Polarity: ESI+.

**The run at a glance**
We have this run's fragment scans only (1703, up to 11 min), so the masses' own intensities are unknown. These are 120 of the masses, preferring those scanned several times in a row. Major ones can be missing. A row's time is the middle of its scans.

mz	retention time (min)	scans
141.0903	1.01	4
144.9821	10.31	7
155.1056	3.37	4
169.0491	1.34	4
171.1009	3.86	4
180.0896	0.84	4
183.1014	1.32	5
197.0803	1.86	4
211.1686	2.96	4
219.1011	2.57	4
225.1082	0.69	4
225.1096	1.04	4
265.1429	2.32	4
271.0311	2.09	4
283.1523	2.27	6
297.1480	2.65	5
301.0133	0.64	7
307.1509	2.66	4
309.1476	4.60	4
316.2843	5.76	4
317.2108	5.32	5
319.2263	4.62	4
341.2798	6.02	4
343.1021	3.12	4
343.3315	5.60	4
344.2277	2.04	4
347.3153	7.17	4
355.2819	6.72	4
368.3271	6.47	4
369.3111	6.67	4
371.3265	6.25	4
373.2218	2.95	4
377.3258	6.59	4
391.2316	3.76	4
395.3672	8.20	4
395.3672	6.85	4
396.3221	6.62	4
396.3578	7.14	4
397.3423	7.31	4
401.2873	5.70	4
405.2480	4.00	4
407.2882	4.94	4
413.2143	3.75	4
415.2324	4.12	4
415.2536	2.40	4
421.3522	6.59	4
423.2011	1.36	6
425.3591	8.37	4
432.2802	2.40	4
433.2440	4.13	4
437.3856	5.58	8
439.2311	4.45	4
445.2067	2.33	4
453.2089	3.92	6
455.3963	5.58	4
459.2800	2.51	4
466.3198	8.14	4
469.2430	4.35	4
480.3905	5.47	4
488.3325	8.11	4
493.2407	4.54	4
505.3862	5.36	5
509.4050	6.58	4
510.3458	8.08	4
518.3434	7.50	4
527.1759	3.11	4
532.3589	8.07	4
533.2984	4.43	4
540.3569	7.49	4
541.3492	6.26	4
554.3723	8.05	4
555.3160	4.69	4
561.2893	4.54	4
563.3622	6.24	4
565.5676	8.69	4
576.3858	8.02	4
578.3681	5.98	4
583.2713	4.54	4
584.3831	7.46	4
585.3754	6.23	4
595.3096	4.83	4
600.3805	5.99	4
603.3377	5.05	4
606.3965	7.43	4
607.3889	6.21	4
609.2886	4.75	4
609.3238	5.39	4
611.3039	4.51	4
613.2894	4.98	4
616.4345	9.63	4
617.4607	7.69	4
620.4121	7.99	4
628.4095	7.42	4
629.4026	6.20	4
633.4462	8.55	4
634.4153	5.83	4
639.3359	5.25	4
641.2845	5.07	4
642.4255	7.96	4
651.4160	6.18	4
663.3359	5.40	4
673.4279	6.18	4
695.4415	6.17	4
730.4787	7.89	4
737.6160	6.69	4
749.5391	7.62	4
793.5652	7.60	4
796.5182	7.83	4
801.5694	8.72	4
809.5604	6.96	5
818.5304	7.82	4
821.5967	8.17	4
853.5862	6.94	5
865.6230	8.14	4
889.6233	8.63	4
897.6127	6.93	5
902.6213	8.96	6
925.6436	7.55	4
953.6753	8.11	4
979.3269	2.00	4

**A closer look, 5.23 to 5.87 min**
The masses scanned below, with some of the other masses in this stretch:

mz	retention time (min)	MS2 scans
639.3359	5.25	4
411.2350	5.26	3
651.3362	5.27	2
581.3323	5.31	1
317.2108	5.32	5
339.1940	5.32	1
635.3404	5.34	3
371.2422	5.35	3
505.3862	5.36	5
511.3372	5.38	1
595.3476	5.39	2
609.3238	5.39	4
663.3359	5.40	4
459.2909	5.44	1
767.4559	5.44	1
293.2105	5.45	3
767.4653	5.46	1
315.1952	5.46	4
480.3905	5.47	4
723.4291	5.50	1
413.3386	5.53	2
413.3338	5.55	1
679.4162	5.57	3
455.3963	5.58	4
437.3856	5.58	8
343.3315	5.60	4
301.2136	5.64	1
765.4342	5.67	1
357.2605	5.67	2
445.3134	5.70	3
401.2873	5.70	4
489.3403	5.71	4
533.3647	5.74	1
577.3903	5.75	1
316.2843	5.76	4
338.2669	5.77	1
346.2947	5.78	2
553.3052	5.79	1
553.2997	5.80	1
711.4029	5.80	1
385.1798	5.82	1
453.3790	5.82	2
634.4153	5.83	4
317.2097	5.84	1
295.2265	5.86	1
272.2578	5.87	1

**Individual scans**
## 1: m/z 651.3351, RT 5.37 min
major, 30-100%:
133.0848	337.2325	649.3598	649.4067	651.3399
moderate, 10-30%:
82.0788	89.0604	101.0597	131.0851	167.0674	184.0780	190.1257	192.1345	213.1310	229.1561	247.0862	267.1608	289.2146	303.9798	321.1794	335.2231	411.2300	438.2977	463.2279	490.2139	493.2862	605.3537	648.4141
Low-mass fragments fit 131.0851 C10H11+, 101.0597 C5H9O2+.

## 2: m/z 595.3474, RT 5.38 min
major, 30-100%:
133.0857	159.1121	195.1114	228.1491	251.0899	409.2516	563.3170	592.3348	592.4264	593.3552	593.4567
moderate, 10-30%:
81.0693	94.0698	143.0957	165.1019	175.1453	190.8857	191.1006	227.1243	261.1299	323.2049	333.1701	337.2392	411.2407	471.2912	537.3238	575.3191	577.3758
Precursor loses CH4O to 563.3170. Low-mass fragments fit 165.1019 C9H13N2O+, 159.1121 C7H15N2O2+, 133.0857 C6H13O3+, 81.0693 C6H9+.

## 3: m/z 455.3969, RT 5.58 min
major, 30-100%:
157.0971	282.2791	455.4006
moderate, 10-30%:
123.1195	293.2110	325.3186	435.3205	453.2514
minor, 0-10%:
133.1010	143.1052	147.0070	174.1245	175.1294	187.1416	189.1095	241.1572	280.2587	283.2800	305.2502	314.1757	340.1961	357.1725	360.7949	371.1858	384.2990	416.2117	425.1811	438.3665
Low-mass fragments fit 133.1010 C10H13+. Ranked ion formulas (unconfirmed): C25H51N4O3+, score 0.38.

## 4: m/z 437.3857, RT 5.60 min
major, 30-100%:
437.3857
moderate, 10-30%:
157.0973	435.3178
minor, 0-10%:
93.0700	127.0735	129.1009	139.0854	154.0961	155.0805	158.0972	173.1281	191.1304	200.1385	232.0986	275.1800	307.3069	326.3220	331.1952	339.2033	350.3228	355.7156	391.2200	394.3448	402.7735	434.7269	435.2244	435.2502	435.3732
Low-mass fragments fit 173.1281 C8H17N2O2+, 154.0961 C7H12N3O+, 93.0700 C7H9+.

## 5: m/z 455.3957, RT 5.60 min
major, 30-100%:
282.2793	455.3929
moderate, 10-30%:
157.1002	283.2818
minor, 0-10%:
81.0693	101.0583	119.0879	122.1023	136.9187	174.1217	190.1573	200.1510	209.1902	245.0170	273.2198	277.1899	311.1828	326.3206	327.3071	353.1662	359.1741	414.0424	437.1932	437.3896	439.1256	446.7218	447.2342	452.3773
Low-mass fragments fit 157.1002 C12H13+, 81.0693 C6H9+.

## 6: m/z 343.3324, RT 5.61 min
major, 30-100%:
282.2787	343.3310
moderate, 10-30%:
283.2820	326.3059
Ion C20H43N2O2+, likely [M+H]+ of C20H42N2O2; structure open. This scan alone may not settle the call.
Annotated peaks:
- 343.3310 precursor
- 282.2787 C18H36NO+ (loss of C2H7NO)

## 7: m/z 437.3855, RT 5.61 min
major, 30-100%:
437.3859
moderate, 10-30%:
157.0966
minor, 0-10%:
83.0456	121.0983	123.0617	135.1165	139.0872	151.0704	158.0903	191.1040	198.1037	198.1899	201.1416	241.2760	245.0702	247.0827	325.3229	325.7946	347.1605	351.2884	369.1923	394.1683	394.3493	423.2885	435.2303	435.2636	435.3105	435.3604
Low-mass fragments fit 157.0966 C7H13N2O2+, 135.1165 C10H15+.

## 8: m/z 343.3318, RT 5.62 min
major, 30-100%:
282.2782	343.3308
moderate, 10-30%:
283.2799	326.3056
The ion is C20H43N2O2+. This scan alone may not settle the call.
Annotated peaks:
- 343.3308 precursor
- 282.2782 C18H36NO+ (loss of C2H7NO)

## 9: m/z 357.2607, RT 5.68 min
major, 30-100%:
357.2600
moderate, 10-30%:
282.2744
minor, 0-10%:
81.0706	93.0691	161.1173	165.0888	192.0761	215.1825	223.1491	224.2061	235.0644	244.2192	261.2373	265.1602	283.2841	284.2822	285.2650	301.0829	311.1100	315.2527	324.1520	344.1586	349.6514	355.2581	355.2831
Tentative composition C18H38NaO5+. Another ion of the same compound would help confirm this.

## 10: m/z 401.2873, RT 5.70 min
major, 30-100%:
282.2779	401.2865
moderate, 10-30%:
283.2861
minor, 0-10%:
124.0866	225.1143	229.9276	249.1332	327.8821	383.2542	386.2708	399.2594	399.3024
Tentative composition C20H42NaO6+. Another ion of the same compound would help confirm this.

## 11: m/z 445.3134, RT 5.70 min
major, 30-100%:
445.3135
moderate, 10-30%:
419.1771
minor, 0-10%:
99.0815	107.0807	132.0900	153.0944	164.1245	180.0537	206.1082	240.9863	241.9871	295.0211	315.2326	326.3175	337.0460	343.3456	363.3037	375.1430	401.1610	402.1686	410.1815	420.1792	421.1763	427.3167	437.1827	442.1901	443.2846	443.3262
The ion is C22H46NaO7+. Another ion of the same compound would help confirm this.

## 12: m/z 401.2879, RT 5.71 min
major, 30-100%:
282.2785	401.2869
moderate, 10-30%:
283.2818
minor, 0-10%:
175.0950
The ion is C20H42NaO6+. Another ion of the same compound would help confirm this.

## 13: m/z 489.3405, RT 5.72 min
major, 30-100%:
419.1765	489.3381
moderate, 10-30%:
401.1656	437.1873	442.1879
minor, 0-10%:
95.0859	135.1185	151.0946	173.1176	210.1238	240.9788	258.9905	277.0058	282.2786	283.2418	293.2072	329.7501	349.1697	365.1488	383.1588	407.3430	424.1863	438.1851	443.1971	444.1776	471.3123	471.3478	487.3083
Tentative composition C24H50NaO8+. Another ion of the same compound would help confirm this.

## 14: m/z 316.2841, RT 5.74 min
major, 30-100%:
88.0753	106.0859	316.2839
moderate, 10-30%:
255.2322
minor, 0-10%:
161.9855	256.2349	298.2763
Ion C18H38NO3+, likely [M+H]+ of C18H37NO3; structure open. This scan alone may not settle the call.
Annotated peaks:
- 316.2839 precursor
- 106.0859 C4H12NO2+
- 88.0753 C4H10NO+
Candidates for C18H37NO3 [M+H]+, with the chance of each:
- 39% N,N-bis(2-hydroxyethyl)tetradecanamide, CCCCCCCCCCCCCC(=O)N(CCO)CCO
- 61% none of these

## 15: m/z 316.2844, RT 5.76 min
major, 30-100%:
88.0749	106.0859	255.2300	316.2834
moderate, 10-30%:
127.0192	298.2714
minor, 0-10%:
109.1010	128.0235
[M+H]+ of C18H37NO3; probably N,N-bis(2-hydroxyethyl)tetradecanamide, CCCCCCCCCCCCCC(=O)N(CCO)CCO or a near isomer. Likely class: Fatty Acyls.
Annotated peaks:
- 316.2834 precursor
- 298.2714 C18H36NO2+ (loss of H2O)
- 255.2300 C16H31O2+ (loss of C2H7NO)
- 109.1010 C8H13+
- 106.0859 C4H12NO2+
- 88.0749 C4H10NO+

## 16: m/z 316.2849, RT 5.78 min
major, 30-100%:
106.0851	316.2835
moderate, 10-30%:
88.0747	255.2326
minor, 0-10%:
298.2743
Ion C18H38NO3+, likely [M+H]+ of C18H37NO3; structure open. This scan alone may not settle the call.
Annotated peaks:
- 316.2835 precursor
- 106.0851 C4H12NO2+
- 88.0747 C4H10NO+

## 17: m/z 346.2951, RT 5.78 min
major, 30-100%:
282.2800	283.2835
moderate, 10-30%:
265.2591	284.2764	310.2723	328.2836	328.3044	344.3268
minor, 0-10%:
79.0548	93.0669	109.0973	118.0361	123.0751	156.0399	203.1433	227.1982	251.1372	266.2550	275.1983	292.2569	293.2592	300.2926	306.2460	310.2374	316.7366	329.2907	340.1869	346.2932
Tentative composition C19H40NO4+.

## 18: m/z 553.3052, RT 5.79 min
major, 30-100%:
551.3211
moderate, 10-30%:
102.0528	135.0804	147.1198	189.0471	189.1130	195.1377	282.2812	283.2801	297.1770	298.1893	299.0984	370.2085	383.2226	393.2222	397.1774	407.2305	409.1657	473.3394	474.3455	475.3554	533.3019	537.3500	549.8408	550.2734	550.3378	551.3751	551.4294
Low-mass fragments fit 135.0804 C9H11O+.

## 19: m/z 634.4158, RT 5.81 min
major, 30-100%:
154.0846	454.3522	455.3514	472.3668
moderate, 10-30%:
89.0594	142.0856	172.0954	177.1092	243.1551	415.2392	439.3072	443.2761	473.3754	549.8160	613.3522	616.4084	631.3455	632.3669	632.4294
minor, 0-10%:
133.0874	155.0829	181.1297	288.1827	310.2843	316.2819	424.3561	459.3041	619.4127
Precursor loses C6H12O6 to 454.3522. Low-mass fragments fit 142.0856 C7H12NO2+, 89.0594 C4H9O2+.

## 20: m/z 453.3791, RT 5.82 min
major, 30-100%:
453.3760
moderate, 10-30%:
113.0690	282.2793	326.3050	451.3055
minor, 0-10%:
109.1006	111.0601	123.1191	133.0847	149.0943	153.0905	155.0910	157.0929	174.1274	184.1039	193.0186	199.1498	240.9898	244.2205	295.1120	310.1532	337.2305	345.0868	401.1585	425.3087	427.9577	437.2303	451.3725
Low-mass fragments fit 174.1274 C12H16N+, 109.1006 C8H13+.

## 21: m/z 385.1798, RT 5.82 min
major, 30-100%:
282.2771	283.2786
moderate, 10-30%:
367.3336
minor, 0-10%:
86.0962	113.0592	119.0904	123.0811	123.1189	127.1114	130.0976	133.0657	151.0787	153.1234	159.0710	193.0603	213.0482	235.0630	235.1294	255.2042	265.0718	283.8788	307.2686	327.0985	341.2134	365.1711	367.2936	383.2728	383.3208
Low-mass fragments fit 127.1114 C8H15O+, 113.0592 C6H9O2+, 86.0962 C5H12N+.

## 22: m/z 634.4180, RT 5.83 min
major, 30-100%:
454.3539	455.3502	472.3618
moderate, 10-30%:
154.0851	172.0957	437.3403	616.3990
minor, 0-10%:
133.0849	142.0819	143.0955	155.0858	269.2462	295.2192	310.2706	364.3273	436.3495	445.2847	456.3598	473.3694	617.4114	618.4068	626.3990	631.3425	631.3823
Precursor loses C6H10O5 to 472.3618, C6H12O6 to 454.3539.

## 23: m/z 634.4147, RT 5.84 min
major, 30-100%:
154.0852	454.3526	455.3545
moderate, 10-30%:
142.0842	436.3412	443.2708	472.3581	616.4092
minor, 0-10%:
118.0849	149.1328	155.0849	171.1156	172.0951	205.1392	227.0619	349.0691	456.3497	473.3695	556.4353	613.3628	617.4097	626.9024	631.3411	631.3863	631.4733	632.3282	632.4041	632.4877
Precursor loses C6H10O5 to 472.3581. Low-mass fragments fit 155.0849 C12H11+.

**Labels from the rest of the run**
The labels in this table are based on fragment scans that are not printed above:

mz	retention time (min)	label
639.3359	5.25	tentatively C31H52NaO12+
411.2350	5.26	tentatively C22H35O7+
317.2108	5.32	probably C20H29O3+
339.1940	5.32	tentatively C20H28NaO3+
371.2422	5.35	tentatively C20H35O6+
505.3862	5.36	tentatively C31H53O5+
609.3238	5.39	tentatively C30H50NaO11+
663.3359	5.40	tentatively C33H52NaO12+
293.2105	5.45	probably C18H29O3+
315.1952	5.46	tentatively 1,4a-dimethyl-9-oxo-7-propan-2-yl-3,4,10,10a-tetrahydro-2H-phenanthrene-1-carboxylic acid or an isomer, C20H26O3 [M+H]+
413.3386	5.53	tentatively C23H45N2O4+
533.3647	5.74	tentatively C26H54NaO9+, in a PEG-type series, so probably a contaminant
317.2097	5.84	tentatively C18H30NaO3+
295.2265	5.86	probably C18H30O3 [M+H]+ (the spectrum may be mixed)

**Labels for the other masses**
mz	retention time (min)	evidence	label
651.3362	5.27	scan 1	unknown
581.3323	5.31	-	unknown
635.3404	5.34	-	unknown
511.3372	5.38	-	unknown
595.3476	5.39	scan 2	unknown
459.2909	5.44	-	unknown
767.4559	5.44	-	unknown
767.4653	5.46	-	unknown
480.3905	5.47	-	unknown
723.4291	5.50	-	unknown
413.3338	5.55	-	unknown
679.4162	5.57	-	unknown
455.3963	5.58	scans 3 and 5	unknown
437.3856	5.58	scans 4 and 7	unknown
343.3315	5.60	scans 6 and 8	probably C20H42N2O2 [M+H]+
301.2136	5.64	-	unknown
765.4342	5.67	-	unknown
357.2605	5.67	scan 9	tentatively C18H38NaO5+, in a PEG-type series, so probably a contaminant
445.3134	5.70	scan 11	probably C22H46NaO7+, in a PEG-type series, so probably a contaminant
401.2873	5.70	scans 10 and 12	tentatively C20H42NaO6+, in a PEG-type series, so probably a contaminant
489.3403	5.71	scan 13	tentatively C24H50NaO8+, in a PEG-type series, so probably a contaminant
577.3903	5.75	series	probably a PEG-type polymer or detergent, one of a series with steps of C2H4O
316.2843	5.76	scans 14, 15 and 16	likely N,N-bis(2-hydroxyethyl)tetradecanamide or an isomer, C18H37NO3 [M+H]+, usually a lab contaminant
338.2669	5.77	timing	probably [M+Na]+ of the molecule that gives 316.2843 (likely N,N-bis(2-hydroxyethyl)tetradecanamide or an isomer), usually a lab contaminant
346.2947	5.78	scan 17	tentatively C19H40NO4+
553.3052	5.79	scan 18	unknown
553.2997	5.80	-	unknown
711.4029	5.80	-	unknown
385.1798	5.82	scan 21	unknown
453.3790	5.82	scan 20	unknown
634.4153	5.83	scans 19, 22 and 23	unknown
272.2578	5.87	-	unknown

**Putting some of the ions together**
- At 5.76 min, 2 masses probably come from one molecule, likely N,N-bis(2-hydroxyethyl)tetradecanamide or an isomer (C18H37NO3), usually a lab contaminant: 316.2843 [M+H]+ and 338.2669 [M+Na]+.